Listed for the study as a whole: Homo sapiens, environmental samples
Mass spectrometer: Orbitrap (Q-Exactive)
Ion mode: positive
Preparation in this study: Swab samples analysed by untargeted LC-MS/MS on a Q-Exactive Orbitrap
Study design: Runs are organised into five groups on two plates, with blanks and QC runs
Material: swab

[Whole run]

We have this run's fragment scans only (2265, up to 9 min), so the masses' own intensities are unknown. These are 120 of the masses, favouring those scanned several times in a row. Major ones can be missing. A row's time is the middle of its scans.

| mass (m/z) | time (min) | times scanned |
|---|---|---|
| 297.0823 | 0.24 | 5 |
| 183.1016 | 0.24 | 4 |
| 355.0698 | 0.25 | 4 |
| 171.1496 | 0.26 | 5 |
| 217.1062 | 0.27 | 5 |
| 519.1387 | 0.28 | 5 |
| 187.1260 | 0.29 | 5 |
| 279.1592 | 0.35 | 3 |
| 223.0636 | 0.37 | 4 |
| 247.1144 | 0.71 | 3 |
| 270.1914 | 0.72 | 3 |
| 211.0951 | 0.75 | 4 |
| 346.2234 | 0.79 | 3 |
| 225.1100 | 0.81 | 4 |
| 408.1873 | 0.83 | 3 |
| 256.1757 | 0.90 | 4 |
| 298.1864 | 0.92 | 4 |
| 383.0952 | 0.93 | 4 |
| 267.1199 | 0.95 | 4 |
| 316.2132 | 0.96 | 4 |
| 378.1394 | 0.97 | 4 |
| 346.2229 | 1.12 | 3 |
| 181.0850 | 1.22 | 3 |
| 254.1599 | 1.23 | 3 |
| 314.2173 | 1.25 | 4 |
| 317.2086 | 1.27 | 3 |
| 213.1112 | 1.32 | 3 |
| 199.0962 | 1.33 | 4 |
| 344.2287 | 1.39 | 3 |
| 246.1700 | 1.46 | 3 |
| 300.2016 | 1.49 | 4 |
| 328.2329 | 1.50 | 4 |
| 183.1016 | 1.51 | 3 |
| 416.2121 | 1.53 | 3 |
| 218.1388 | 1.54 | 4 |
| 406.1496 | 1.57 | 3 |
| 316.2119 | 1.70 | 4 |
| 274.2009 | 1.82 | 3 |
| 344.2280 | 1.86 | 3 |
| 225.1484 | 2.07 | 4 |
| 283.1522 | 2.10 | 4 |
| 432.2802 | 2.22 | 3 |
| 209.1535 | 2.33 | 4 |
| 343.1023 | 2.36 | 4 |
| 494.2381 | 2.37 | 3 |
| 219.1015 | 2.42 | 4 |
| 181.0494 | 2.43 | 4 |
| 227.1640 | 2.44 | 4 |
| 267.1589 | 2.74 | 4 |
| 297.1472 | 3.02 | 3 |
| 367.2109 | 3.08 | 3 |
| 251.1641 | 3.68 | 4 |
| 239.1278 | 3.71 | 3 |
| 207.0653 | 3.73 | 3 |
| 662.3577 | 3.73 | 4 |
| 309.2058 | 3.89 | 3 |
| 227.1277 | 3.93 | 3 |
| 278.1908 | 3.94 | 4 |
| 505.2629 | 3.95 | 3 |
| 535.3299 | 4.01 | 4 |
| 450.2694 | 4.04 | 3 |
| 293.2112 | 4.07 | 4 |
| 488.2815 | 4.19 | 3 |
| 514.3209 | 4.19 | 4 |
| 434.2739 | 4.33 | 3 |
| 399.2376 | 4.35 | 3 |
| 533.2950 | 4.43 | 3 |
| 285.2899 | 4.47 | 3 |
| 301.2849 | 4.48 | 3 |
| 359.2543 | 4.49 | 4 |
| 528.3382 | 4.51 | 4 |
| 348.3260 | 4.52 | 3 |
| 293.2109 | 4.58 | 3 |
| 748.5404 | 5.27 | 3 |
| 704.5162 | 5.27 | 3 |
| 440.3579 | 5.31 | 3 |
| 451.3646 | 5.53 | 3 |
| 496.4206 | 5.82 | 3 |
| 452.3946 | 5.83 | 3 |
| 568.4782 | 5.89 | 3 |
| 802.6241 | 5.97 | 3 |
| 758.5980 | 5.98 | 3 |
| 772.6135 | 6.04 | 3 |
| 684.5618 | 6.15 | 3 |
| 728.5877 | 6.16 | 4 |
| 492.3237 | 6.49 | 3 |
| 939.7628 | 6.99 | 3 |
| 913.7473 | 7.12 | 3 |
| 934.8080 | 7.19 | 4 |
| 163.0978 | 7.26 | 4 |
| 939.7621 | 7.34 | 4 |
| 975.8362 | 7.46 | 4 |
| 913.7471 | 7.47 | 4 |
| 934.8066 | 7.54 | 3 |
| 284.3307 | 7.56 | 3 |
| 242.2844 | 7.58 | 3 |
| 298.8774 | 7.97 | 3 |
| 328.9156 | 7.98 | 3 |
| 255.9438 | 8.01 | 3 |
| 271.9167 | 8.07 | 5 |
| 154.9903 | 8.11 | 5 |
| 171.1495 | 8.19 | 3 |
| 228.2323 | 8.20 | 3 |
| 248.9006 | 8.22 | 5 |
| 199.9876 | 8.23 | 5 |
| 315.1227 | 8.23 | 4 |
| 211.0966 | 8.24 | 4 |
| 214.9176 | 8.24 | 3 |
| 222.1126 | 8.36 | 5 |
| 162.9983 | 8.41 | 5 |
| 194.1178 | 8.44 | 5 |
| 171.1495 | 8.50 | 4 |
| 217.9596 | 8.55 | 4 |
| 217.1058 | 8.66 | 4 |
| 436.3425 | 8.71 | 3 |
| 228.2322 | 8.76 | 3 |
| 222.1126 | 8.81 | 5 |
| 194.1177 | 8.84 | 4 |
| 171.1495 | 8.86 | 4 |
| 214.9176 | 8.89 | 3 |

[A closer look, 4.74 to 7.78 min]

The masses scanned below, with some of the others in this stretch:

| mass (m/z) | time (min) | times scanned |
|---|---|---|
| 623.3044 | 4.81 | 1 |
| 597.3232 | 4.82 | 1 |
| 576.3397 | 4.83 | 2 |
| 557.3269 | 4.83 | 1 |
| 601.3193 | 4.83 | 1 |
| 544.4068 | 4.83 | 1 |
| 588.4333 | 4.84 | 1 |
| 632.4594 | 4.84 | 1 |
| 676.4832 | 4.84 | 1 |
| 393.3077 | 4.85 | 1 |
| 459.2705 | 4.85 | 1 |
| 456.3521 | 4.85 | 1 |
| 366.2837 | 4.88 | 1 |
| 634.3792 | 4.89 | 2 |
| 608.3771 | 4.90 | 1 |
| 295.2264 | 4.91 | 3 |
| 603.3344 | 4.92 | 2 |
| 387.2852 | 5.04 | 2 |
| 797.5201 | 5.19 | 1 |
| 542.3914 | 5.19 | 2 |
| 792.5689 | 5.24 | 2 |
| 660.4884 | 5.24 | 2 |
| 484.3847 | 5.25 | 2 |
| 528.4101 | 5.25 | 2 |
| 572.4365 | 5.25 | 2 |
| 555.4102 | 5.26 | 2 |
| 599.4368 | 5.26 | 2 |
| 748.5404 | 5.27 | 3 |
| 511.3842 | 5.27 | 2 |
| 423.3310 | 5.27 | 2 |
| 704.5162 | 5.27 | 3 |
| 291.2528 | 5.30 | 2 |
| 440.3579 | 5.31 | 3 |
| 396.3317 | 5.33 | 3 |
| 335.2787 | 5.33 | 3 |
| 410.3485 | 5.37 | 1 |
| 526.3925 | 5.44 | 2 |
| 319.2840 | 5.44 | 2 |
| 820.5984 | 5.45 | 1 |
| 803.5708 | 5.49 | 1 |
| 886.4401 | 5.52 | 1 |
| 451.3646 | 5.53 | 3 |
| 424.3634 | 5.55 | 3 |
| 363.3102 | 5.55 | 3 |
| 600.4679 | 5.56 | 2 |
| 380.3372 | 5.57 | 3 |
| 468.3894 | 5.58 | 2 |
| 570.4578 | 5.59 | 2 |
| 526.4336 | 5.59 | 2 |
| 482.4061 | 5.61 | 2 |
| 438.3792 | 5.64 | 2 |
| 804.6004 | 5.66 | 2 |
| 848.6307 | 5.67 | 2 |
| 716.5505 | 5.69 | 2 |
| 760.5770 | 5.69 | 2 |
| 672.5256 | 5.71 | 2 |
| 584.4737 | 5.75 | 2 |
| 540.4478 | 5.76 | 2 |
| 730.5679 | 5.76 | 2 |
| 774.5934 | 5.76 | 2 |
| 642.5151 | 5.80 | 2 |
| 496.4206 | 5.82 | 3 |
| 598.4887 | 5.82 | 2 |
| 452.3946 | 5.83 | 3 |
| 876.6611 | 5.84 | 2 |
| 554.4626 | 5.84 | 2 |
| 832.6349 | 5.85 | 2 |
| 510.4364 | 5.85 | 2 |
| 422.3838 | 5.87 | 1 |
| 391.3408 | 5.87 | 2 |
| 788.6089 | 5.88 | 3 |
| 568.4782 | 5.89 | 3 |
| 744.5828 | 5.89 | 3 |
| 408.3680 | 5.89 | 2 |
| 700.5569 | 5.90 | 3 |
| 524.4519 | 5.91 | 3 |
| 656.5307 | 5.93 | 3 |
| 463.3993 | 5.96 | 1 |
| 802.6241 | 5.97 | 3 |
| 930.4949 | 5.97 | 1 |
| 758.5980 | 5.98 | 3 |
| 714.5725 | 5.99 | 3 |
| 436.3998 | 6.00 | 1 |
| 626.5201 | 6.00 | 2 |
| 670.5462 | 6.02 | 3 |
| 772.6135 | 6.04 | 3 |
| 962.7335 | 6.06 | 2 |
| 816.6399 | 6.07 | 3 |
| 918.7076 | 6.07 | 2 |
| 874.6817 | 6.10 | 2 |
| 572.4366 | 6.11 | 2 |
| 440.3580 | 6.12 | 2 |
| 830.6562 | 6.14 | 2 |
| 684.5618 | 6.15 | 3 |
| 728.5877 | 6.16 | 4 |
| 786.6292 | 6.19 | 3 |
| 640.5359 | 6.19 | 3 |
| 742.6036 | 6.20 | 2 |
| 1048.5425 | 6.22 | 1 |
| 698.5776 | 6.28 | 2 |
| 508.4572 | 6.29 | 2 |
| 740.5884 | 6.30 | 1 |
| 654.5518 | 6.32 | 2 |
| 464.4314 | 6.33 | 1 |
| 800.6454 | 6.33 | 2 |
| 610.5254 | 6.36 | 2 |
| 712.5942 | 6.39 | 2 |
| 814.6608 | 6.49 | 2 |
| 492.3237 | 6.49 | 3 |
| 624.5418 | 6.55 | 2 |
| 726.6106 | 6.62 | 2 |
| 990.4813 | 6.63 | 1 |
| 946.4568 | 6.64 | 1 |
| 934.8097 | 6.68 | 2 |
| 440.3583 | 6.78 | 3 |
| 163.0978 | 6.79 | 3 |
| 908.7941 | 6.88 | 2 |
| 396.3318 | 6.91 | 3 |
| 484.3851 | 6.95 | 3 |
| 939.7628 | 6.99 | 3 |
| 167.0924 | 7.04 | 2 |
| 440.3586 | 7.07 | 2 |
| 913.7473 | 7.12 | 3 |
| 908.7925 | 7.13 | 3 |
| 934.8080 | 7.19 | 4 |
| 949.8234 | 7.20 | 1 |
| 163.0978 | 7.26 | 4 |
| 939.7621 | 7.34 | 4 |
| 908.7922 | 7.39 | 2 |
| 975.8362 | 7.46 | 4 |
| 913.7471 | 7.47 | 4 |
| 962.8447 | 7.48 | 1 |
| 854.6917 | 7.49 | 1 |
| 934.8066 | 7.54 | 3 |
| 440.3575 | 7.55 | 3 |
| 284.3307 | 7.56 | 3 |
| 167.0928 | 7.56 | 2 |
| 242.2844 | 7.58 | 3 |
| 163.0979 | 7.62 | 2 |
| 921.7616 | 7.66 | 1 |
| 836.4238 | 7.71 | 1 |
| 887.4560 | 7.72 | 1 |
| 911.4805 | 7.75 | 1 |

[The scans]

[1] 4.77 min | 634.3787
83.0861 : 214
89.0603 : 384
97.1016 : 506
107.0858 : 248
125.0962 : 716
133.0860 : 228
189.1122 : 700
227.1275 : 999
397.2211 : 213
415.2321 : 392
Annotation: Ion C31H56NO12+, likely [M+NH4]+ of C31H52O12; structure open. A better scan would help confirm this.
Peak formulas, by exact mass:
415.2321 = C21H35O8+
397.2211 = C21H33O7+
227.1275 = C12H19O4+
189.1122 = C9H17O4+
125.0962 = C8H13O+
107.0858 = C8H11+
97.1016 = C7H13+
89.0603 = C4H9O2+
83.0861 = C6H11+

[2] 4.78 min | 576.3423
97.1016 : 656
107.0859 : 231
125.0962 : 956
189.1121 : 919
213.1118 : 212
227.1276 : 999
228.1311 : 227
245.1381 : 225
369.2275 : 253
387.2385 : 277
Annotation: Tentative composition C29H51O11+. The selected precursor is its M+1 isotope peak.

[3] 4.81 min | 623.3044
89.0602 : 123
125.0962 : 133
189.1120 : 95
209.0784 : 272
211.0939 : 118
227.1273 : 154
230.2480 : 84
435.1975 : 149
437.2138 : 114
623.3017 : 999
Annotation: Tentative composition C30H48NaO12+.
Peak formulas, by exact mass:
623.3017 = C30H48NaO12+ (precursor)
437.2138 = C21H34NaO8+
435.1975 = C21H32NaO8+
227.1273 = C12H19O4+
211.0939 = C9H16NaO4+
209.0784 = C9H14NaO4+
189.1120 = C9H17O4+
125.0962 = C8H13O+
89.0602 = C4H9O2+

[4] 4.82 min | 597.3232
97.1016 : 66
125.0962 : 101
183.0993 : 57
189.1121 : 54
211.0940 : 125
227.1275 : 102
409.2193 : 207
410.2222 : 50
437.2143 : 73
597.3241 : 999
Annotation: Tentative composition C29H50NaO11+.
Peak formulas, by exact mass:
597.3241 = C29H50NaO11+ (precursor)
437.2143 = C21H34NaO8+
409.2193 = C20H34NaO7+
227.1275 = C12H19O4+
211.0940 = C9H16NaO4+
189.1121 = C9H17O4+
183.0993 = C8H16NaO3+
125.0962 = C8H13O+
97.1016 = C7H13+

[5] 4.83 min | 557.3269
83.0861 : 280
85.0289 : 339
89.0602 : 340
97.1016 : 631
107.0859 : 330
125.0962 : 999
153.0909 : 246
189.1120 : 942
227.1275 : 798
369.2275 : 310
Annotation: Fragments with one fitting formula: 107.0859 C8H11+, 97.1016 C7H13+, 89.0602 C4H9O2+, 85.0289 C4H5O2+, 83.0861 C6H11+. Possible markers: 89.0602 (polyethylene glycol unit). Formula: undetermined. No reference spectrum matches.

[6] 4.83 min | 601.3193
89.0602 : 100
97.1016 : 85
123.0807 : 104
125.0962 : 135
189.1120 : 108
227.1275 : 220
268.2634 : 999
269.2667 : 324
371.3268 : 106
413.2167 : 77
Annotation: Tentative composition C30H49O12+. A better scan would help confirm this. Some main peaks are unassigned, so the spectrum may be mixed.

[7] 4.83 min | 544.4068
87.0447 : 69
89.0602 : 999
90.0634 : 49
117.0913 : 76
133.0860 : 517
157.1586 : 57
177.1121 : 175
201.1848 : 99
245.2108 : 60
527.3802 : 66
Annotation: [M+NH4]+ of C26H54O10; best candidate, uncertain: CCCCCCCCOCCOCCOCCOCCOCCOCCOCCOCCOCCO.
Chance of each structure for C26H54O10 [M+NH4]+:
64% CCCCCCCCOCCOCCOCCOCCOCCOCCOCCOCCOCCO
4% CCCCC(CC)COCCOCCOCCOCCOCCOCCOCCOCCOCCO
32% something else
Peak formulas, by exact mass:
527.3802 = C26H55O10+ (loss of NH3)
245.2108 = C14H29O3+
201.1848 = C12H25O2+
177.1121 = C8H17O4+
157.1586 = C10H21O+
117.0913 = C6H13O2+
89.0602 = C4H9O2+
87.0447 = C4H7O2+

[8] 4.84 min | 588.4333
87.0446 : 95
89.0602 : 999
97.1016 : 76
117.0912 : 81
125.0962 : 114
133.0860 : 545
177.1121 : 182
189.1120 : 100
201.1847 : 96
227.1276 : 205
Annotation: Tentatively CCCCCCCCOCCOCCOCCOCCOCCOCCOCCOCCOCCOCCO or a related isomer (C28H58O11, [M+NH4]+). A better scan would help confirm this.
Chance of each structure for C28H58O11 [M+NH4]+:
39% CCCCCCCCOCCOCCOCCOCCOCCOCCOCCOCCOCCOCCO
61% something else
Peak formulas, by exact mass:
227.1276 = C12H19O4+
201.1847 = C12H25O2+
189.1120 = C9H17O4+
177.1121 = C8H17O4+
125.0962 = C8H13O+
117.0912 = C6H13O2+
97.1016 = C7H13+
89.0602 = C4H9O2+
87.0446 = C4H7O2+

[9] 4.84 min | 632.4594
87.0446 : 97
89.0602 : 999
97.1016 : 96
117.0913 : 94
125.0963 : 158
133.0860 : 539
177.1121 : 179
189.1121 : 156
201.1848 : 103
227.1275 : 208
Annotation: Tentatively CCCCCCCCOCCOCCOCCOCCOCCOCCOCCOCCOCCOCCOCCO or a related isomer (C30H62O12, [M+NH4]+). Class: Organooxygen compounds.
Chance of each structure for C30H62O12 [M+NH4]+:
37% CCCCCCCCOCCOCCOCCOCCOCCOCCOCCOCCOCCOCCOCCO
63% something else
Peak formulas, by exact mass:
227.1275 = C12H19O4+
201.1848 = C12H25O2+
189.1121 = C9H17O4+
177.1121 = C8H17O4+
125.0963 = C8H13O+
117.0913 = C6H13O2+
97.1016 = C7H13+
89.0602 = C4H9O2+
87.0446 = C4H7O2+

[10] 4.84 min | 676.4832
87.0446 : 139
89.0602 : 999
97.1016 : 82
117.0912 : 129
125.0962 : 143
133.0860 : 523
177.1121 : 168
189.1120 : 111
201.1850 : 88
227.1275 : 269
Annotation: Tentatively CCCCCCCCOCCOCCOCCOCCOCCOCCOCCOCCOCCOCCOCCOCCO or a related isomer (C32H66O13, [M+NH4]+).
Chance of each structure for C32H66O13 [M+NH4]+:
31% CCCCCCCCOCCOCCOCCOCCOCCOCCOCCOCCOCCOCCOCCOCCO
69% something else
Peak formulas, by exact mass:
227.1275 = C12H19O4+
201.1850 = C12H25O2+
189.1120 = C9H17O4+
177.1121 = C8H17O4+
125.0962 = C8H13O+
117.0912 = C6H13O2+
97.1016 = C7H13+
89.0602 = C4H9O2+
87.0446 = C4H7O2+

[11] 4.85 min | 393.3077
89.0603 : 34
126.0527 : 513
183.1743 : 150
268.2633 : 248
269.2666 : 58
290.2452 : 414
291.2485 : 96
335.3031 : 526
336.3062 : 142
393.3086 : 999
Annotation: [M+Na]+ of C21H42N2O3; probably Myristamidopropyl betaine, CCCCCCCCCCCCCC(=O)NCCC[N+](C)(C)CC(=O)[O-] or a near isomer. Class: Carboxylic acids and derivatives.
Peak formulas, by exact mass:
393.3086 = C21H42N2NaO3+ (precursor)
335.3031 = C19H40N2NaO+ (loss of C2H2O2)
290.2452 = C17H33NNaO+
268.2633 = C17H34NO+
183.1743 = C12H23O+
126.0527 = C4H9NNaO2+

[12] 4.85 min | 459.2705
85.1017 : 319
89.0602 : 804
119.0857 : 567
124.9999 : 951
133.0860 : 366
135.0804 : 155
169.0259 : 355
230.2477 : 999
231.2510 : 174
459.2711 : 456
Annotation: Tentative composition C20H44O9P+.
Peak formulas, by exact mass:
459.2711 = C20H44O9P+ (precursor)
169.0259 = C4H10O5P+
135.0804 = C9H11O+
124.9999 = C2H6O4P+
119.0857 = C9H11+
89.0602 = C4H9O2+
85.1017 = C6H13+

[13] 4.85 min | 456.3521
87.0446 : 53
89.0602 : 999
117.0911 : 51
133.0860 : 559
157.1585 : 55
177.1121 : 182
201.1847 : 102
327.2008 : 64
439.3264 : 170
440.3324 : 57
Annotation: [M+NH4]+ of C22H46O8; best candidate, uncertain: CCCCCCCCOCCOCCOCCOCCOCCOCCOCCO. Class: Organooxygen compounds.
Chance of each structure for C22H46O8 [M+NH4]+:
50% CCCCCCCCOCCOCCOCCOCCOCCOCCOCCO
7% CCCCC(CC)COCCOCCOCCOCCOCCOCCOCCO
43% something else
Peak formulas, by exact mass:
439.3264 = C22H47O8+ (loss of NH3)
327.2008 = C14H31O8+
201.1847 = C12H25O2+
177.1121 = C8H17O4+
157.1585 = C10H21O+
117.0911 = C6H13O2+
89.0602 = C4H9O2+
87.0446 = C4H7O2+

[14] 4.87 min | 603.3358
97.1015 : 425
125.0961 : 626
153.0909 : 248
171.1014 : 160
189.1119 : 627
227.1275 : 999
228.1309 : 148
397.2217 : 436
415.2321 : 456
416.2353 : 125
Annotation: Tentative composition C30H51O12+.
Peak formulas, by exact mass:
415.2321 = C21H35O8+
397.2217 = C21H33O7+
227.1275 = C12H19O4+
189.1119 = C9H17O4+
171.1014 = C9H15O3+
153.0909 = C9H13O2+
125.0961 = C8H13O+
97.1015 = C7H13+

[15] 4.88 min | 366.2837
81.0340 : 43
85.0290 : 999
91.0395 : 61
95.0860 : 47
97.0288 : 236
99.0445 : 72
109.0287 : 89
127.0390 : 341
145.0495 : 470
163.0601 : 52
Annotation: Tentatively Lauryl glucoside, CCCCCCCCCCCCOC1OC(CO)C(O)C(O)C1O or a related isomer (C18H36O6, [M+NH4]+).
Chance of each structure for C18H36O6 [M+NH4]+:
34% Lauryl glucoside, CCCCCCCCCCCCOC1OC(CO)C(O)C(O)C1O
4% 2-dodecan-2-yloxy-6-(hydroxymethyl)oxane-3,4,5-triol, CCCCCCCCCCC(C)OC1OC(CO)C(O)C(O)C1O
62% something else
Peak formulas, by exact mass:
163.0601 = C6H11O5+
145.0495 = C6H9O4+
127.0390 = C6H7O3+
109.0287 = C6H5O2+
99.0445 = C5H7O2+
97.0288 = C5H5O2+
95.0860 = C7H11+
91.0395 = C3H7O3+
85.0290 = C4H5O2+
81.0340 = C5H5O+

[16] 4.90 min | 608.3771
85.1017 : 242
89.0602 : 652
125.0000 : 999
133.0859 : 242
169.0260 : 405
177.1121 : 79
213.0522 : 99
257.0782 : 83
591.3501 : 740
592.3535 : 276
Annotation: Ion C26H59NO12P+, likely [M+NH4]+ of C26H55O12P; structure open.
Chance of each structure for C26H55O12P [M+NH4]+:
13% CCCCCCCCCCOCCOCCOCCOCCOCCOCCOCCOCCOP(=O)(O)O (in silico)
87% something else
Peak formulas, by exact mass:
591.3501 = C26H56O12P+ (loss of NH3)
257.0782 = C8H18O7P+
213.0522 = C6H14O6P+
177.1121 = C8H17O4+
169.0260 = C4H10O5P+
125.0000 = C2H6O4P+
89.0602 = C4H9O2+
85.1017 = C6H13+

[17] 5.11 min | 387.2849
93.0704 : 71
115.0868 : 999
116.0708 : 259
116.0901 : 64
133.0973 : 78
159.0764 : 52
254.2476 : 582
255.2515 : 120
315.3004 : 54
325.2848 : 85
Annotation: Ion C20H39N2O5+, likely [M+H]+ of C20H38N2O5; structure open.
Chance of each structure for C20H38N2O5 [M+H]+:
10% NCCCC(NC(=O)CCCCCCCCCCCCCC(=O)O)C(=O)O (in silico)
6% 2-(16-aminohexadecanoylamino)butanedioic acid, NCCCCCCCCCCCCCCCC(=O)NC(CC(=O)O)C(=O)O
84% something else
Peak formulas, by exact mass:
325.2848 = C19H37N2O2+ (loss of CH2O3)
315.3004 = C18H39N2O2+ (loss of C2O3)
254.2476 = C16H32NO+
159.0764 = C6H11N2O3+
116.0708 = C5H10NO2+
115.0868 = C5H11N2O+
93.0704 = C7H9+

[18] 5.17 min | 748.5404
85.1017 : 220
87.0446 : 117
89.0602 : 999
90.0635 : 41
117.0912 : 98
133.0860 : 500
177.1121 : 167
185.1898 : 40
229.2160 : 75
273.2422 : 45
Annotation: Tentatively CCCCCCCCCCOCCOCCOCCOCCOCCOCCOCCOCCOCCOCCOCCOCCOCCO or a related isomer (C36H74O14, [M+NH4]+).
Peak formulas, by exact mass:
273.2422 = C16H33O3+
229.2160 = C14H29O2+
185.1898 = C12H25O+
177.1121 = C8H17O4+
117.0912 = C6H13O2+
89.0602 = C4H9O2+
87.0446 = C4H7O2+
85.1017 = C6H13+

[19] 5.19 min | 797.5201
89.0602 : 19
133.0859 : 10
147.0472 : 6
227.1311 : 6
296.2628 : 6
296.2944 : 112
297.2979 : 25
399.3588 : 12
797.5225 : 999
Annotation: Tentative composition C38H78NaO15+. This ion alone may not settle the call.

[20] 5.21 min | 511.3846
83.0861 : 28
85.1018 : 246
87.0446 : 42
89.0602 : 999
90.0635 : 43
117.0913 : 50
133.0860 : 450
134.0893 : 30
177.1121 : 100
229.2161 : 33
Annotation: Tentative composition C26H55O9+.
Chance of each structure for C26H54O9 [M+H]+:
32% CCCCCCCCCCOCCOCCOCCOCCOCCOCCOCCOCCO
3% CC(C)CCCCCCCOCCOCCOCCOCCOCCOCCOCCOCCO
65% something else
Peak formulas, by exact mass:
177.1121 = C8H17O4+
117.0913 = C6H13O2+
89.0602 = C4H9O2+
87.0446 = C4H7O2+
85.1018 = C6H13+

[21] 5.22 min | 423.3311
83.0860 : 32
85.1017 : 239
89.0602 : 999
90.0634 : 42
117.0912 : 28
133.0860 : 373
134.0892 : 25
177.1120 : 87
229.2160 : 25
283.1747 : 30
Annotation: Tentatively CCCCCCCCCCOCCOCCOCCOCCOCCOCCO or a related isomer (C22H46O7, [M+H]+).
Peak formulas, by exact mass:
177.1120 = C8H17O4+
89.0602 = C4H9O2+
85.1017 = C6H13+

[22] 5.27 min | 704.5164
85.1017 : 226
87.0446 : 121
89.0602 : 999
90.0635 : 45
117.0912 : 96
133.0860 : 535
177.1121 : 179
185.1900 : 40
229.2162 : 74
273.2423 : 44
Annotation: Tentatively CCCCCCCCCCOCCOCCOCCOCCOCCOCCOCCOCCOCCOCCOCCOCCO or a related isomer (C34H70O13, [M+NH4]+).
Peak formulas, by exact mass:
273.2423 = C16H33O3+
229.2162 = C14H29O2+
185.1900 = C12H25O+
177.1121 = C8H17O4+
117.0912 = C6H13O2+
89.0602 = C4H9O2+
87.0446 = C4H7O2+
85.1017 = C6H13+

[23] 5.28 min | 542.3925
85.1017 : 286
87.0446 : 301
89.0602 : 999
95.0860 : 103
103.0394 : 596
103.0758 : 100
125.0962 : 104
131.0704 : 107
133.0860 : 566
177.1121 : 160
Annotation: Tentatively CCCCCCCCCCOCCOCCOCCOCCOCCOCCOCCOCC(=O)O or a related isomer (C26H52O10, [M+NH4]+).
Peak formulas, by exact mass:
177.1121 = C8H17O4+
131.0704 = C6H11O3+
125.0962 = C8H13O+
103.0758 = C5H11O2+
103.0394 = C4H7O3+
95.0860 = C7H11+
89.0602 = C4H9O2+
87.0446 = C4H7O2+
85.1017 = C6H13+

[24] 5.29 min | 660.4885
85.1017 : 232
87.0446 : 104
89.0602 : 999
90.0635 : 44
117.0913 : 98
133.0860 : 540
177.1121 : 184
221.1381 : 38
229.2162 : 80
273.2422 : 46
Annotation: Tentatively CCCCCCCCCCOCCOCCOCCOCCOCCOCCOCCOCCOCCOCCOCCO or a related isomer (C32H66O12, [M+NH4]+). Class: Organooxygen compounds.
Peak formulas, by exact mass:
273.2422 = C16H33O3+
229.2162 = C14H29O2+
177.1121 = C8H17O4+
117.0913 = C6H13O2+
89.0602 = C4H9O2+
87.0446 = C4H7O2+
85.1017 = C6H13+

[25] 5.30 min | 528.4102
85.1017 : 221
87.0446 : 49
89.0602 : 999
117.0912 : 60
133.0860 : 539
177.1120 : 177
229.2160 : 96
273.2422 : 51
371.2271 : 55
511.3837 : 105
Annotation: Tentatively CCCCCCCCCCOCCOCCOCCOCCOCCOCCOCCOCCO or a related isomer (C26H54O9, [M+NH4]+).
Peak formulas, by exact mass:
511.3837 = C26H55O9+ (loss of NH3)
371.2271 = C16H35O9+
273.2422 = C16H33O3+
229.2160 = C14H29O2+
177.1120 = C8H17O4+
117.0912 = C6H13O2+
89.0602 = C4H9O2+
87.0446 = C4H7O2+
85.1017 = C6H13+

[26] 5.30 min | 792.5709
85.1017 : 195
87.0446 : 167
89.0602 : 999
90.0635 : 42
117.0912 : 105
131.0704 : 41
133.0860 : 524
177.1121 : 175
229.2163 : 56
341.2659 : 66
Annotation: Tentative composition C38H82NO15+. A better scan would help confirm this.
Chance of each structure for C38H78O15 [M+NH4]+:
43% CCCCCCCCCCOCCOCCOCCOCCOCCOCCOCCOCCOCCOCCOCCOCCOCCOCCO
57% something else
Peak formulas, by exact mass:
229.2163 = C14H29O2+
177.1121 = C8H17O4+
131.0704 = C6H11O3+
117.0912 = C6H13O2+
89.0602 = C4H9O2+
87.0446 = C4H7O2+
85.1017 = C6H13+

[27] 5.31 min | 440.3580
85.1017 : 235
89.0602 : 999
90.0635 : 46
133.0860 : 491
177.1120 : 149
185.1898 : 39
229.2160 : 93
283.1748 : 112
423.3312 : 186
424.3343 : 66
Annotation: Appears at about the same time as scan 21, and together they fit one molecule, C22H46O7, as [M+H]+ there and [M+NH4]+ here. Tentatively CCCCCCCCCCOCCOCCOCCOCCOCCOCCO or a related isomer (C22H46O7, [M+NH4]+).
Chance of each structure for C22H46O7 [M+NH4]+:
40% CCCCCCCCCCOCCOCCOCCOCCOCCOCCO
6% CC(C)CCCCCCCOCCOCCOCCOCCOCCOCCO
54% something else
Peak formulas, by exact mass:
423.3312 = C22H47O7+ (loss of NH3)
283.1748 = C12H27O7+
229.2160 = C14H29O2+
177.1120 = C8H17O4+
89.0602 = C4H9O2+
85.1017 = C6H13+

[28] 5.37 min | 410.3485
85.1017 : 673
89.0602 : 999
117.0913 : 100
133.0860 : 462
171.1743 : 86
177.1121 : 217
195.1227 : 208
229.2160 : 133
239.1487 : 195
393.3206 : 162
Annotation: Ion C21H48NO6+, likely [M+NH4]+ of C21H44O6; structure open. Class: Organooxygen compounds.
Chance of each structure for C21H44O6 [M+NH4]+:
11% 2-[2-[2-[2-(2-undecoxyethoxy)ethoxy]ethoxy]ethoxy]ethanol, CCCCCCCCCCCOCCOCCOCCOCCOCCO
6% CCCCCCCCCCOCC(C)OCCOCCOCCOCCO (in silico)
5% CCCCCCCCCCOCCCOCCOCCOCCOCCO (in silico)
78% something else
Peak formulas, by exact mass:
393.3206 = C21H45O6+ (loss of NH3)
239.1487 = C10H23O6+
195.1227 = C8H19O5+
171.1743 = C11H23O+
117.0913 = C6H13O2+
85.1017 = C6H13+

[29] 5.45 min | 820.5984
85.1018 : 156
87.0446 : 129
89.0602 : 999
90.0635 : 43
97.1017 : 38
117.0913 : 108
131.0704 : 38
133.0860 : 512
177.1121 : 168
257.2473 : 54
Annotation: Tentatively CCCCCCCCCCCCOCCOCCOCCOCCOCCOCCOCCOCCOCCOCCOCCOCCOCCOCCO or a related isomer (C40H82O15, [M+NH4]+). Class: Organooxygen compounds.
Peak formulas, by exact mass:
257.2473 = C16H33O2+
177.1121 = C8H17O4+
117.0913 = C6H13O2+
89.0602 = C4H9O2+
87.0446 = C4H7O2+
85.1018 = C6H13+

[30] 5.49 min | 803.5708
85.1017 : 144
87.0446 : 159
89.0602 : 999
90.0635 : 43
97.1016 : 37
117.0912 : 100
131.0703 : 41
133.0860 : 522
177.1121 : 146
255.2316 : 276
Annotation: Comes out with scan 29, and the two masses fit one molecule, C40H82O15, as [M+NH4]+ there and [M+H]+ here. That would make the ion C40H83O15+.
Peak formulas, by exact mass:
255.2316 = C16H31O2+
177.1121 = C8H17O4+
131.0703 = C6H11O3+
117.0912 = C6H13O2+
89.0602 = C4H9O2+
87.0446 = C4H7O2+
85.1017 = C6H13+

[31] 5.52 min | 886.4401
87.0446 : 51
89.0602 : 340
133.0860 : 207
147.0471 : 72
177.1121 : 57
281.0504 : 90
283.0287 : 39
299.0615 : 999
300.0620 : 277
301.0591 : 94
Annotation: Likely siloxane background ion.

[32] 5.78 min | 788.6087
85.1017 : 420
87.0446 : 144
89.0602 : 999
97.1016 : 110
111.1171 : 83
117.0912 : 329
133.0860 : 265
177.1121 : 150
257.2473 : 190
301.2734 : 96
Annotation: Ion C40H86NO13+, likely [M+NH4]+ of C40H82O13; structure open.
Peak formulas, by exact mass:
301.2734 = C18H37O3+
257.2473 = C16H33O2+
177.1121 = C8H17O4+
117.0912 = C6H13O2+
111.1171 = C8H15+
97.1016 = C7H13+
89.0602 = C4H9O2+
87.0446 = C4H7O2+
85.1017 = C6H13+

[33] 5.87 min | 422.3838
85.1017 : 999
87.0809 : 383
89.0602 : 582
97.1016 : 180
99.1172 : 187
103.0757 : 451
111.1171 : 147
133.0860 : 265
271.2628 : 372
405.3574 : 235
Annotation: Ion C23H52NO5+, likely [M+NH4]+ of C23H48O5; structure open.
Chance of each structure for C23H48O5 [M+NH4]+:
17% CCCCCCCCCCCCOCCOCC(C)OCC(C)OCC(C)O (in silico)
83% something else
Peak formulas, by exact mass:
405.3574 = C23H49O5+ (loss of NH3)
111.1171 = C8H15+
103.0757 = C5H11O2+
99.1172 = C7H15+
97.1016 = C7H13+
87.0809 = C5H11O+
85.1017 = C6H13+

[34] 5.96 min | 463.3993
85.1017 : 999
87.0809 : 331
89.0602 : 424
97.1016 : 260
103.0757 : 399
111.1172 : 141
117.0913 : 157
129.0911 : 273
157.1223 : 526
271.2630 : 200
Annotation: Ion C26H55O6+, likely [M+H]+ of C26H54O6; structure open.
Peak formulas, by exact mass:
271.2630 = C17H35O2+
157.1223 = C9H17O2+
129.0911 = C7H13O2+
117.0913 = C6H13O2+
111.1172 = C8H15+
103.0757 = C5H11O2+
97.1016 = C7H13+
87.0809 = C5H11O+
85.1017 = C6H13+

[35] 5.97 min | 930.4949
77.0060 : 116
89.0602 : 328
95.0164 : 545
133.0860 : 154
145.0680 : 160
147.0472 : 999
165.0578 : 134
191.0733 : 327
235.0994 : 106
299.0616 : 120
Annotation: Fragments with one fitting formula: 89.0602 C4H9O2+. Possible markers: 89.0602 (polyethylene glycol unit). Formula: undetermined. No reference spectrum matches.

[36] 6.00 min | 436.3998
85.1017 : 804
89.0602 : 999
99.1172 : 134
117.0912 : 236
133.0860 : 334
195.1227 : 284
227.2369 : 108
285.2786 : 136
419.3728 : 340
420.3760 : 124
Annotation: Ion C24H54NO5+, likely [M+NH4]+ of C24H50O5; structure open.
Chance of each structure for C24H50O5 [M+NH4]+:
43% 2-[2-[2-(2-hexadecoxyethoxy)ethoxy]ethoxy]ethanol, CCCCCCCCCCCCCCCCOCCOCCOCCOCCO
8% CCCCCCCCCCCCOCC(C)OCC(C)OCC(C)OCC(C)O
3% CCCCCCCCCCCCCCCOCC(C)OCCOCCOCCO (in silico)
46% something else
Peak formulas, by exact mass:
419.3728 = C24H51O5+ (loss of NH3)
227.2369 = C15H31O+
195.1227 = C8H19O5+
117.0912 = C6H13O2+
99.1172 = C7H15+
85.1017 = C6H13+

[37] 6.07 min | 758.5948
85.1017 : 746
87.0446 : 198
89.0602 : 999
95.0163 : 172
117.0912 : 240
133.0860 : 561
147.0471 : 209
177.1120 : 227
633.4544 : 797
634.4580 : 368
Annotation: Ion C39H84NO12+, likely [M+NH4]+ of C39H80O12; structure open. Class: Organooxygen compounds.
Chance of each structure for C39H80O12 [M+NH4]+:
15% CCCCCCCCCCCCOCC(C)OCC(C)OCC(C)OCC(C)OCC(C)OCCOCCOCCOCCOCCOCCO
5% CCCCCCCCCCCCCCOCC(C)OCC(C)OCC(C)OCCOCCOCCOCCOCCOCCOCCOCCO (in silico)
80% something else
Peak formulas, by exact mass:
177.1120 = C8H17O4+
117.0912 = C6H13O2+
89.0602 = C4H9O2+
87.0446 = C4H7O2+
85.1017 = C6H13+

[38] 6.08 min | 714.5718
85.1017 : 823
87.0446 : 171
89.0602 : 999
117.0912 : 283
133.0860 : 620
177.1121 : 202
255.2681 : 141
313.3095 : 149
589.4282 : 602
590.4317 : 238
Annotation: Ion C37H80NO11+, likely [M+NH4]+ of C37H76O11; structure open.
Chance of each structure for C37H76O11 [M+NH4]+:
18% CCCCCCCCCCCCCCOCC(C)OCC(C)OCC(C)OCCOCCOCCOCCOCCOCCOCCO
8% CCCCCCCCCCCCCOCC(C)OCC(C)OCC(C)OCC(C)OCCOCCOCCOCCOCCOCCO
74% something else
Peak formulas, by exact mass:
313.3095 = C20H41O2+
255.2681 = C17H35O+
117.0912 = C6H13O2+
87.0446 = C4H7O2+
85.1017 = C6H13+

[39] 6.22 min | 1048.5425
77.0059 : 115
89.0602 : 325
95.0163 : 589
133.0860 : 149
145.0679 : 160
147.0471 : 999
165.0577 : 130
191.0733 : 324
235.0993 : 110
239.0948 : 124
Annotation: Fragments with one fitting formula: 89.0602 C4H9O2+. Possible markers: 89.0602 (polyethylene glycol unit). Formula: undetermined. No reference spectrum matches.

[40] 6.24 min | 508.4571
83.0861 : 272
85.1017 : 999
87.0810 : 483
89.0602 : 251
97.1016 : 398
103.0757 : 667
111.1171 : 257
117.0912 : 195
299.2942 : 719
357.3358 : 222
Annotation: Ion C28H62NO6+, likely [M+NH4]+ of C28H58O6; structure open.
Peak formulas, by exact mass:
117.0912 = C6H13O2+
111.1171 = C8H15+
103.0757 = C5H11O2+
97.1016 = C7H13+
87.0810 = C5H11O+
85.1017 = C6H13+
83.0861 = C6H11+

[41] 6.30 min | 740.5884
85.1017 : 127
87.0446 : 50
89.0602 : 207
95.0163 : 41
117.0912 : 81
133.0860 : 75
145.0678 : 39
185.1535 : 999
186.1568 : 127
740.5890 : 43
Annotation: Ion C39H82NO11+, likely [M+NH4]+ of C39H78O11; structure open.
Chance of each structure for C39H78O11 [M+NH4]+:
47% CCCCCCCCCCCCOCCOCCOCCOCCOCCOCCOCCOCCOCCOC(=O)CCCCCCCC
53% something else
Peak formulas, by exact mass:
740.5890 = C39H82NO11+ (precursor)
185.1535 = C11H21O2+
117.0912 = C6H13O2+
87.0446 = C4H7O2+
85.1017 = C6H13+

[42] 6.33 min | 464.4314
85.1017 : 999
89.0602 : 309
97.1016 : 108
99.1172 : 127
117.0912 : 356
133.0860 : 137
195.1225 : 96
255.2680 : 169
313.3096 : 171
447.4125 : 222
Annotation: Ion C26H58NO5+, likely [M+NH4]+ of C26H54O5; structure open.
Chance of each structure for C26H54O5 [M+NH4]+:
19% CCCCCCCCCCCCCCOCC(C)OCC(C)OCC(C)OCC(C)O (in silico)
81% something else
Peak formulas, by exact mass:
255.2680 = C17H35O+
195.1225 = C8H19O5+
117.0912 = C6H13O2+
99.1172 = C7H15+
97.1016 = C7H13+
85.1017 = C6H13+

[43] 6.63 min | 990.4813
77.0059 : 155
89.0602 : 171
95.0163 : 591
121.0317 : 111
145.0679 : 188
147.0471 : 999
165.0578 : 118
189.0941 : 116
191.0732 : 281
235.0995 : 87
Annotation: Fragments with one fitting formula: 89.0602 C4H9O2+. Possible markers: 89.0602 (polyethylene glycol unit). Formula: undetermined. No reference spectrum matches.

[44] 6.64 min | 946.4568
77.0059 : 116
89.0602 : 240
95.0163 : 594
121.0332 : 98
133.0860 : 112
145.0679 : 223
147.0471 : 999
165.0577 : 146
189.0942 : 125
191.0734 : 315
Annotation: Fragments with one fitting formula: 89.0602 C4H9O2+. Possible markers: 89.0602 (polyethylene glycol unit). Formula: undetermined. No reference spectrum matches.

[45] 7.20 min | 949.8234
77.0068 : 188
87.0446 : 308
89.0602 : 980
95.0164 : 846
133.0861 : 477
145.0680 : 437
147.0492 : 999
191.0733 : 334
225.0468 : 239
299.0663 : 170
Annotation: Fragments with one fitting formula: 89.0602 C4H9O2+, 87.0446 C4H7O2+. Possible markers: 89.0602 (polyethylene glycol unit). Formula: undetermined. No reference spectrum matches.

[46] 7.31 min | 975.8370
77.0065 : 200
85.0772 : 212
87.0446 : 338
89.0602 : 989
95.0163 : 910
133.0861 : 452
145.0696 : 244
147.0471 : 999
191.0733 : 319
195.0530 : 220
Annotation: Tentative composition C59H111N2O8+. This ion alone may not settle the call.

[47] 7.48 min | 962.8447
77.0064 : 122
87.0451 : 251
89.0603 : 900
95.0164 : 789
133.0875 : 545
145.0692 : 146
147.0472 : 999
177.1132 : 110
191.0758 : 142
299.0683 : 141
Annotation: Fragments with one fitting formula: 89.0603 C4H9O2+. Possible markers: 89.0603 (polyethylene glycol unit). Formula: undetermined. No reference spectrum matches.

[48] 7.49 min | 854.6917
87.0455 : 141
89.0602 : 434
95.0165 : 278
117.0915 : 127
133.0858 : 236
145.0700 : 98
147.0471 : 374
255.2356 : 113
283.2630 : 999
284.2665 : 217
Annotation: Tentative composition C46H96NO12+. This spectrum alone may not be enough to confirm it.
Chance of each structure for C46H92O12 [M+NH4]+:
7% CCCCCCCCCCCCCC(=O)OCCOCCOCCOCCOCCOCCOCCOCCOCCOCCOCCCCCCCCCCCC (in silico)
3% CCCCCCCCCCCCCCOCCOCCOCCOCCOCCOCCOCCOCCOCCOCCOC(=O)CCCCCCCCCCC (in silico)
90% something else
Peak formulas, by exact mass:
283.2630 = C18H35O2+
117.0915 = C6H13O2+

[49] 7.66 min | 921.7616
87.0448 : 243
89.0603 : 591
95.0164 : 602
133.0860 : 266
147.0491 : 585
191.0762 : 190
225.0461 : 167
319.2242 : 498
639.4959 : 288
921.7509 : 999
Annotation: Fragments with one fitting formula: 89.0603 C4H9O2+, 87.0448 C4H7O2+. Possible markers: 89.0603 (polyethylene glycol unit). Formula: undetermined. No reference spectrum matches.

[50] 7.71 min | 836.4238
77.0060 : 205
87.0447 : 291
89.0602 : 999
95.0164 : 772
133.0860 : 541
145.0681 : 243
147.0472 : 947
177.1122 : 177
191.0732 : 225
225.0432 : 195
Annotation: Fragments with one fitting formula: 89.0602 C4H9O2+, 87.0447 C4H7O2+. Possible markers: 89.0602 (polyethylene glycol unit). Formula: undetermined. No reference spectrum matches.

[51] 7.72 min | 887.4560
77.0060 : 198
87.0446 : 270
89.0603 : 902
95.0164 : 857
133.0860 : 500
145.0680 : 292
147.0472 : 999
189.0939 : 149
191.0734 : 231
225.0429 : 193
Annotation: Fragments with one fitting formula: 89.0603 C4H9O2+, 87.0446 C4H7O2+. Possible markers: 89.0603 (polyethylene glycol unit). Formula: undetermined. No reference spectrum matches.

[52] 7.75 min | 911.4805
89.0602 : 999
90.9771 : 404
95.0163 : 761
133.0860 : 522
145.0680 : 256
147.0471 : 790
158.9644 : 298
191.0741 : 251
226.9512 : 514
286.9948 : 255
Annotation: Fragments with one fitting formula: 89.0602 C4H9O2+. Possible markers: 89.0602 (polyethylene glycol unit). Formula: undetermined. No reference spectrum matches.

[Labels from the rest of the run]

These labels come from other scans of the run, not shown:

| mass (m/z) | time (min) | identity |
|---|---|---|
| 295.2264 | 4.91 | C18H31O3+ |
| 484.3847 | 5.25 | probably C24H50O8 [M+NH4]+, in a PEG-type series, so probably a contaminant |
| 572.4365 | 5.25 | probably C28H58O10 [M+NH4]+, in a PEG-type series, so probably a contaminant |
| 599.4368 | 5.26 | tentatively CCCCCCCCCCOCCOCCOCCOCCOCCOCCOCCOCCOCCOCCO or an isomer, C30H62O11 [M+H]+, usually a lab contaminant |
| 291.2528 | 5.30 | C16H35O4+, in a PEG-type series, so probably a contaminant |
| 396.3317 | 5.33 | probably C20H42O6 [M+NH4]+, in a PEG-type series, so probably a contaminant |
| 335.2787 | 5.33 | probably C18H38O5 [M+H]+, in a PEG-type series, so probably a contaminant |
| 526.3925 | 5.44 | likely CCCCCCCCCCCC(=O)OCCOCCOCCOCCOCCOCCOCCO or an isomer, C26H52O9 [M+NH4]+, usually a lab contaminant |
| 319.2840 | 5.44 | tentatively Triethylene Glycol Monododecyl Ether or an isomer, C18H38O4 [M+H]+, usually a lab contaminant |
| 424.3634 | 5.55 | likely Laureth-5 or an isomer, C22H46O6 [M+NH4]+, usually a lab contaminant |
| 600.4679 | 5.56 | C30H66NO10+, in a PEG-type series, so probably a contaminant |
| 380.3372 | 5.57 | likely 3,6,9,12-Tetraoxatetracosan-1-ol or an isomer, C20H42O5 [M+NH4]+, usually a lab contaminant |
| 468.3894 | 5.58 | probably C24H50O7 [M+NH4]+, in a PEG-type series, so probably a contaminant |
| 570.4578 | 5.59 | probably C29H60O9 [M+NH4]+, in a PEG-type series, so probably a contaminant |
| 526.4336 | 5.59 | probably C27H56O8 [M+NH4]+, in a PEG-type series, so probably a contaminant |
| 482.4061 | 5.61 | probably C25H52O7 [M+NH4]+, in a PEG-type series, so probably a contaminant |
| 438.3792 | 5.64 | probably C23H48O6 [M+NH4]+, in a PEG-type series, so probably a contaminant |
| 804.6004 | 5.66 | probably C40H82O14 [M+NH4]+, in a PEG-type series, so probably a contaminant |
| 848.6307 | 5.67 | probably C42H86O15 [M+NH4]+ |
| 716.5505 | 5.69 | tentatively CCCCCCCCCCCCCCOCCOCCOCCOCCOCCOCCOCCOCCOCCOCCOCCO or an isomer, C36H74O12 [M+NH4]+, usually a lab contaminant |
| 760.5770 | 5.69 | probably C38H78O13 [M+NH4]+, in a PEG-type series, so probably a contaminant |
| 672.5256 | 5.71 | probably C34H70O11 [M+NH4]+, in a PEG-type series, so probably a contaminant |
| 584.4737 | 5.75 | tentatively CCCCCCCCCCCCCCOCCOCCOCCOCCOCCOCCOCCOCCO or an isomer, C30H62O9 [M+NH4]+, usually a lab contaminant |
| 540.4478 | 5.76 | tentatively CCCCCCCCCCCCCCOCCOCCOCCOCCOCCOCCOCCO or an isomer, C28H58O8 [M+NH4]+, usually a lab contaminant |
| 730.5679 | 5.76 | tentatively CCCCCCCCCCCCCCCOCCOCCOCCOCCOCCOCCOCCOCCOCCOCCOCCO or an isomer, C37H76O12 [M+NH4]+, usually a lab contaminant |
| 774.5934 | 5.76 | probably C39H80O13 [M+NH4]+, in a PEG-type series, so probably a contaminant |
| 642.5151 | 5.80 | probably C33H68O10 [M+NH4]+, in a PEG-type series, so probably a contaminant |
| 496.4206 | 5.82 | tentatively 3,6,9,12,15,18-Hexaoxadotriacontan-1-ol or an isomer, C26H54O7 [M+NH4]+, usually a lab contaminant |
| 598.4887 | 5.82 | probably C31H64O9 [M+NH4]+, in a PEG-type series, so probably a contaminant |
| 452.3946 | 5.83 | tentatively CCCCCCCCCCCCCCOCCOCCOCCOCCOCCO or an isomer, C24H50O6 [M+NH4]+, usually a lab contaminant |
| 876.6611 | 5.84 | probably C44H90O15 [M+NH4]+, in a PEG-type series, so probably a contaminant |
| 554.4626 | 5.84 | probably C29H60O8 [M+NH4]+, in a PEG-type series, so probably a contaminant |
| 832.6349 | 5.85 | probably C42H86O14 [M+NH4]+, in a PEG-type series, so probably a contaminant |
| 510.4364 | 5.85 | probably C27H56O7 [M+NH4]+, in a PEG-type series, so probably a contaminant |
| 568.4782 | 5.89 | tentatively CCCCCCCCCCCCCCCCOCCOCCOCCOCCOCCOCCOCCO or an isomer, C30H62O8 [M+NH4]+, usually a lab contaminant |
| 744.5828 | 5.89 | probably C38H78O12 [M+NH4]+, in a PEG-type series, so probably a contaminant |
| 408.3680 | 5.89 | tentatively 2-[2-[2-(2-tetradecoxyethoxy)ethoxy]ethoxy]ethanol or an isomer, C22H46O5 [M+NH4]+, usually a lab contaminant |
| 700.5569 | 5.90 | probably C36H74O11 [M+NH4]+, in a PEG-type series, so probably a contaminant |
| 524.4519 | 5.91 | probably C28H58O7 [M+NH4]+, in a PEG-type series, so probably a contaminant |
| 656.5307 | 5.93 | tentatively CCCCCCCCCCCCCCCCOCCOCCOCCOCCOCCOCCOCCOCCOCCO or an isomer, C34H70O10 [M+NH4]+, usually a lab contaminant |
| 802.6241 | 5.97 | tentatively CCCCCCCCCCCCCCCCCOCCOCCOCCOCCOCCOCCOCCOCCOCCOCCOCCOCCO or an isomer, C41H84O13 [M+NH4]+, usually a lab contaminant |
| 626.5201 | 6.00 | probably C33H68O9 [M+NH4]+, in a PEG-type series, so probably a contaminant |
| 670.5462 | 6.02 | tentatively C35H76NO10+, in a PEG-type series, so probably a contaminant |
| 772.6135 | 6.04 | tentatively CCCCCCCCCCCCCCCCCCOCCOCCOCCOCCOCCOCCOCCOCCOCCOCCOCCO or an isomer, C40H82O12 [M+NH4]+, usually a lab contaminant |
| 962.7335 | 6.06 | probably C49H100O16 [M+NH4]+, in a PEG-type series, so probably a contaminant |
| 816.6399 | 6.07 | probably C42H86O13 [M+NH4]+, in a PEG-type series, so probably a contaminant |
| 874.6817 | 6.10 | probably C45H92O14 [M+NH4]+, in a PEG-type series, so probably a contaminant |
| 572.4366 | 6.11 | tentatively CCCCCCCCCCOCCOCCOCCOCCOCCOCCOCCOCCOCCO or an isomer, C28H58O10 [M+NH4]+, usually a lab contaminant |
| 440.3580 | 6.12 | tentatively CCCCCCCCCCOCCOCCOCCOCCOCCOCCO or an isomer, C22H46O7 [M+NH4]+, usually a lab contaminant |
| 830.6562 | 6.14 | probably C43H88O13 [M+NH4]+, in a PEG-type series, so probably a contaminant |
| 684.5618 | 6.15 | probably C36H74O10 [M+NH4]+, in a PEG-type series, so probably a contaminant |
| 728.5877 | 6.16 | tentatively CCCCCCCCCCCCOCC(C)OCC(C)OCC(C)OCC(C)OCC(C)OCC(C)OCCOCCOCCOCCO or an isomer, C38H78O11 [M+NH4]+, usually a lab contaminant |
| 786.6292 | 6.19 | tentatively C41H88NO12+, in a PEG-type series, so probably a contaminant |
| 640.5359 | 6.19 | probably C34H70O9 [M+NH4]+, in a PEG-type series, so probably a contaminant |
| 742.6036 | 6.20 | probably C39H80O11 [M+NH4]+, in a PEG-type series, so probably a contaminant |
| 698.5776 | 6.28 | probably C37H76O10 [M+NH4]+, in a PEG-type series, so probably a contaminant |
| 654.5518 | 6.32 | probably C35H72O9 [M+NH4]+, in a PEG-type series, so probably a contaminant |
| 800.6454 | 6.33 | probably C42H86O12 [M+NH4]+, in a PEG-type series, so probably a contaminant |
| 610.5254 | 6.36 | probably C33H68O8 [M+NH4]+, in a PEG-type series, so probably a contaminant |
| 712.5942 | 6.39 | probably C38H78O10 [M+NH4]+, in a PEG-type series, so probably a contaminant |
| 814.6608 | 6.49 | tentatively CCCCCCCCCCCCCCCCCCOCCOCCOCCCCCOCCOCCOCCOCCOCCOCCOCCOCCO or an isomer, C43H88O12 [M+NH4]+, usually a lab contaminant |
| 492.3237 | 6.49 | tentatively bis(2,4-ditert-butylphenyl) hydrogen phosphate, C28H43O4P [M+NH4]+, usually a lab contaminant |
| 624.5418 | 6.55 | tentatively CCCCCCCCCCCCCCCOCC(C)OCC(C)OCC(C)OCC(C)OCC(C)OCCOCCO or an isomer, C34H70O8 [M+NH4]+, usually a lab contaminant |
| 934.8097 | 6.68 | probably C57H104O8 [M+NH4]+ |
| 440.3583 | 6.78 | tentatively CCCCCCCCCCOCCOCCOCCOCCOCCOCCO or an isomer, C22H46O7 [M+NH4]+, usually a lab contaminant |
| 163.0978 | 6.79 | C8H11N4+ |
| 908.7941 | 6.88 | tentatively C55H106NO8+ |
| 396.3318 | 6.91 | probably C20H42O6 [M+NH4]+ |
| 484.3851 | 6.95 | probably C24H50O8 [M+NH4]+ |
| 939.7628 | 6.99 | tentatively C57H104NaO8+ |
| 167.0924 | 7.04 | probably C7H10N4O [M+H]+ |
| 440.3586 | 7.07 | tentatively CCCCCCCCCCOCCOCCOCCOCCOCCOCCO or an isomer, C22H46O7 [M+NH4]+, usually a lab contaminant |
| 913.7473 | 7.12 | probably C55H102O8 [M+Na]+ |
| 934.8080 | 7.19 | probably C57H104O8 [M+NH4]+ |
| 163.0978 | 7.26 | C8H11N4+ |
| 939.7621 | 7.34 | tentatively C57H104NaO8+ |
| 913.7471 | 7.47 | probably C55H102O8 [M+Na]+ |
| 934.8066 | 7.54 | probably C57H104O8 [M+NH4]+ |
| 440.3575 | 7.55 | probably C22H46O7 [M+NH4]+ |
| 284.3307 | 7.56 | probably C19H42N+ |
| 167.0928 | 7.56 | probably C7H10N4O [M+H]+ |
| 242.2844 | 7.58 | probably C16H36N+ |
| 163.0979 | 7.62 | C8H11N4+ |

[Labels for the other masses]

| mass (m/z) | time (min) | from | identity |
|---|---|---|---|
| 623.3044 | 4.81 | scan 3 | tentatively C30H48NaO12+ |
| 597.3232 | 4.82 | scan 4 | tentatively C29H50NaO11+ |
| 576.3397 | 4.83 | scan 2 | perhaps an isotope peak of C29H51O11+ |
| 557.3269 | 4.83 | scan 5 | no label |
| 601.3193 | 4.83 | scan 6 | tentatively C30H49O12+ (the spectrum may be mixed) |
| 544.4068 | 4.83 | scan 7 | tentatively CCCCCCCCOCCOCCOCCOCCOCCOCCOCCOCCOCCO, C26H54O10 [M+NH4]+, usually a lab contaminant |
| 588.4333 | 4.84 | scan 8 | tentatively CCCCCCCCOCCOCCOCCOCCOCCOCCOCCOCCOCCOCCO or an isomer, C28H58O11 [M+NH4]+, usually a lab contaminant |
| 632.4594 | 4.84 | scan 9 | tentatively CCCCCCCCOCCOCCOCCOCCOCCOCCOCCOCCOCCOCCOCCO or an isomer, C30H62O12 [M+NH4]+, usually a lab contaminant |
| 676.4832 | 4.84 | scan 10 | tentatively CCCCCCCCOCCOCCOCCOCCOCCOCCOCCOCCOCCOCCOCCOCCO or an isomer, C32H66O13 [M+NH4]+, usually a lab contaminant |
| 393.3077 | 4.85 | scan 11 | likely Myristamidopropyl betaine or an isomer, C21H42N2O3 [M+Na]+, usually a lab contaminant |
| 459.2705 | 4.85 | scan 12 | tentatively C20H44O9P+, in a PEG-type series, so probably a contaminant |
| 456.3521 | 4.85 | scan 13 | tentatively CCCCCCCCOCCOCCOCCOCCOCCOCCOCCO, C22H46O8 [M+NH4]+, usually a lab contaminant |
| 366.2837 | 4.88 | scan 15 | tentatively Lauryl glucoside or an isomer, C18H36O6 [M+NH4]+, usually a lab contaminant |
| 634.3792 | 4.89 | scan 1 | probably C31H52O12 [M+NH4]+ |
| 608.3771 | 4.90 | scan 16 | probably C26H55O12P [M+NH4]+ |
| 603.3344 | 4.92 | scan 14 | tentatively C30H51O12+ |
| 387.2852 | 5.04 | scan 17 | probably C20H38N2O5 [M+H]+ |
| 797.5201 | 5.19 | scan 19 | tentatively C38H78NaO15+ |
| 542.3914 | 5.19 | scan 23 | tentatively CCCCCCCCCCOCCOCCOCCOCCOCCOCCOCCOCC(=O)O or an isomer, C26H52O10 [M+NH4]+, usually a lab contaminant |
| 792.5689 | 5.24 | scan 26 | tentatively C38H82NO15+, in a PEG-type series, so probably a contaminant |
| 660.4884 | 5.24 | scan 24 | tentatively CCCCCCCCCCOCCOCCOCCOCCOCCOCCOCCOCCOCCOCCOCCO or an isomer, C32H66O12 [M+NH4]+, usually a lab contaminant |
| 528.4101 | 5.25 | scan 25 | tentatively CCCCCCCCCCOCCOCCOCCOCCOCCOCCOCCOCCO or an isomer, C26H54O9 [M+NH4]+, usually a lab contaminant |
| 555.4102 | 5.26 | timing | probably [M+H]+ of the molecule that gives 572.4365 (C28H58O10), in a PEG-type series, so probably a contaminant |
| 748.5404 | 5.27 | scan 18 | tentatively CCCCCCCCCCOCCOCCOCCOCCOCCOCCOCCOCCOCCOCCOCCOCCOCCO or an isomer, C36H74O14 [M+NH4]+, usually a lab contaminant |
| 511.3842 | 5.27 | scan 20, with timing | probably [M+H]+ of the molecule that gives 528.4101 (tentatively CCCCCCCCCCOCCOCCOCCOCCOCCOCCOCCOCCO or an isomer), usually a lab contaminant |
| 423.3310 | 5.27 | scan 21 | tentatively CCCCCCCCCCOCCOCCOCCOCCOCCOCCO or an isomer, C22H46O7 [M+H]+, usually a lab contaminant |
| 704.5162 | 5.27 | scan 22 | tentatively CCCCCCCCCCOCCOCCOCCOCCOCCOCCOCCOCCOCCOCCOCCOCCO or an isomer, C34H70O13 [M+NH4]+, usually a lab contaminant |
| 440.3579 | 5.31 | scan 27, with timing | probably [M+NH4]+ of the molecule that gives 423.3310 (tentatively CCCCCCCCCCOCCOCCOCCOCCOCCOCCO or an isomer), usually a lab contaminant |
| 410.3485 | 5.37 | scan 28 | probably C21H44O6 [M+NH4]+ |
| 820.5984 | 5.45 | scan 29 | tentatively CCCCCCCCCCCCOCCOCCOCCOCCOCCOCCOCCOCCOCCOCCOCCOCCOCCOCCO or an isomer, C40H82O15 [M+NH4]+, usually a lab contaminant |
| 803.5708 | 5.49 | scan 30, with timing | probably [M+H]+ of the molecule that gives 820.5984 (C40H82O15), usually a lab contaminant |
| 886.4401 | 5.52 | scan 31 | probably a siloxane background ion |
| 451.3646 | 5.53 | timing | probably [M+H]+ of the molecule that gives 468.3894 (C24H50O7), in a PEG-type series, so probably a contaminant |
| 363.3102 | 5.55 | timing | probably [M+H]+ of the molecule that gives 380.3372 (likely 3,6,9,12-Tetraoxatetracosan-1-ol or an isomer), usually a lab contaminant |
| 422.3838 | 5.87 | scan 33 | probably C23H48O5 [M+NH4]+, in a PEG-type series, so probably a contaminant |
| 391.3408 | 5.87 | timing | probably [M+H]+ of the molecule that gives 408.3680 (C22H46O5), usually a lab contaminant |
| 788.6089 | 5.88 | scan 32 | probably C40H82O13 [M+NH4]+, in a PEG-type series, so probably a contaminant |
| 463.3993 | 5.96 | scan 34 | probably C26H54O6 [M+H]+ |
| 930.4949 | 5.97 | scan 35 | no label |
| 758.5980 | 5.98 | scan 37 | probably C39H80O12 [M+NH4]+, in a PEG-type series, so probably a contaminant |
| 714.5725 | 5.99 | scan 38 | probably C37H76O11 [M+NH4]+, in a PEG-type series, so probably a contaminant |
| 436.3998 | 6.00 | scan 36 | probably C24H50O5 [M+NH4]+, in a PEG-type series, so probably a contaminant |
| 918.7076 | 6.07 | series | probably an ethoxylated polymer, one of a series 44.026 Da apart in neutral mass |
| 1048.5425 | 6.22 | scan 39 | no label |
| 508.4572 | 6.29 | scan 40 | probably C28H58O6 [M+NH4]+, in a PEG-type series, so probably a contaminant |
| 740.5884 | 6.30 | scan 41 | probably C39H78O11 [M+NH4]+ |
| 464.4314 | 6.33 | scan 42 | probably C26H54O5 [M+NH4]+, in a PEG-type series, so probably a contaminant |
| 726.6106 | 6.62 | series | probably an ethoxylated polymer, one of a series 44.026 Da apart in neutral mass |
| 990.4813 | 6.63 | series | probably an ethoxylated polymer, one of a series 44.026 Da apart in neutral mass |
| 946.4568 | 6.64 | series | probably an ethoxylated polymer, one of a series 44.026 Da apart in neutral mass |
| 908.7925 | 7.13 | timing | probably [M+NH4]+ of the molecule that gives 913.7473 (C55H102O8) |
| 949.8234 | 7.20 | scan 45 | no label |
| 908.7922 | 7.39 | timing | probably [M+NH4]+ of the molecule that gives 913.7471 (C55H102O8) |
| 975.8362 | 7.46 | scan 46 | tentatively C59H111N2O8+ |
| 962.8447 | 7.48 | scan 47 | no label |
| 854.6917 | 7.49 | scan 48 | tentatively C46H96NO12+ |
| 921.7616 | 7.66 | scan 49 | no label |
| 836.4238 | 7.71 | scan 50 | no label |
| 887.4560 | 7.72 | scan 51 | no label |
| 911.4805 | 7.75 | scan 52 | no label |

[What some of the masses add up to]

- At 5.25 min, 2 masses probably come from one molecule, tentatively CCCCCCCCCCOCCOCCOCCOCCOCCOCCOCCOCCO or an isomer (C26H54O9), usually a lab contaminant: 528.4101 [M+NH4]+ and 511.3842 [M+H]+.
- At 5.25 min, 2 masses probably come from one molecule, C28H58O10, in a PEG-type series, so probably a contaminant: 572.4365 [M+NH4]+ and 555.4102 [M+H]+.
- At 5.27 min, 2 masses probably come from one molecule, tentatively CCCCCCCCCCOCCOCCOCCOCCOCCOCCO or an isomer (C22H46O7), usually a lab contaminant: 423.3310 [M+H]+ and 440.3579 [M+NH4]+.
- At 5.45 min, 2 masses probably come from one molecule, tentatively CCCCCCCCCCCCOCCOCCOCCOCCOCCOCCOCCOCCOCCOCCOCCOCCOCCOCCO or an isomer (C40H82O15), usually a lab contaminant: 820.5984 [M+NH4]+ and 803.5708 [M+H]+.
- At 5.57 min, 2 masses probably come from one molecule, likely 3,6,9,12-Tetraoxatetracosan-1-ol or an isomer (C20H42O5), usually a lab contaminant: 380.3372 [M+NH4]+ and 363.3102 [M+H]+.
- At 5.58 min, 2 masses probably come from one molecule, C24H50O7, in a PEG-type series, so probably a contaminant: 468.3894 [M+NH4]+ and 451.3646 [M+H]+.
- At 5.89 min, 2 masses probably come from one molecule, tentatively 2-[2-[2-(2-tetradecoxyethoxy)ethoxy]ethoxy]ethanol or an isomer (C22H46O5), usually a lab contaminant: 408.3680 [M+NH4]+ and 391.3408 [M+H]+.
- At 7.12 min, 2 masses probably come from one molecule, C55H102O8: 913.7473 [M+Na]+ and 908.7925 [M+NH4]+.
- At 7.47 min, 2 masses probably come from one molecule, C55H102O8: 913.7471 [M+Na]+ and 908.7922 [M+NH4]+.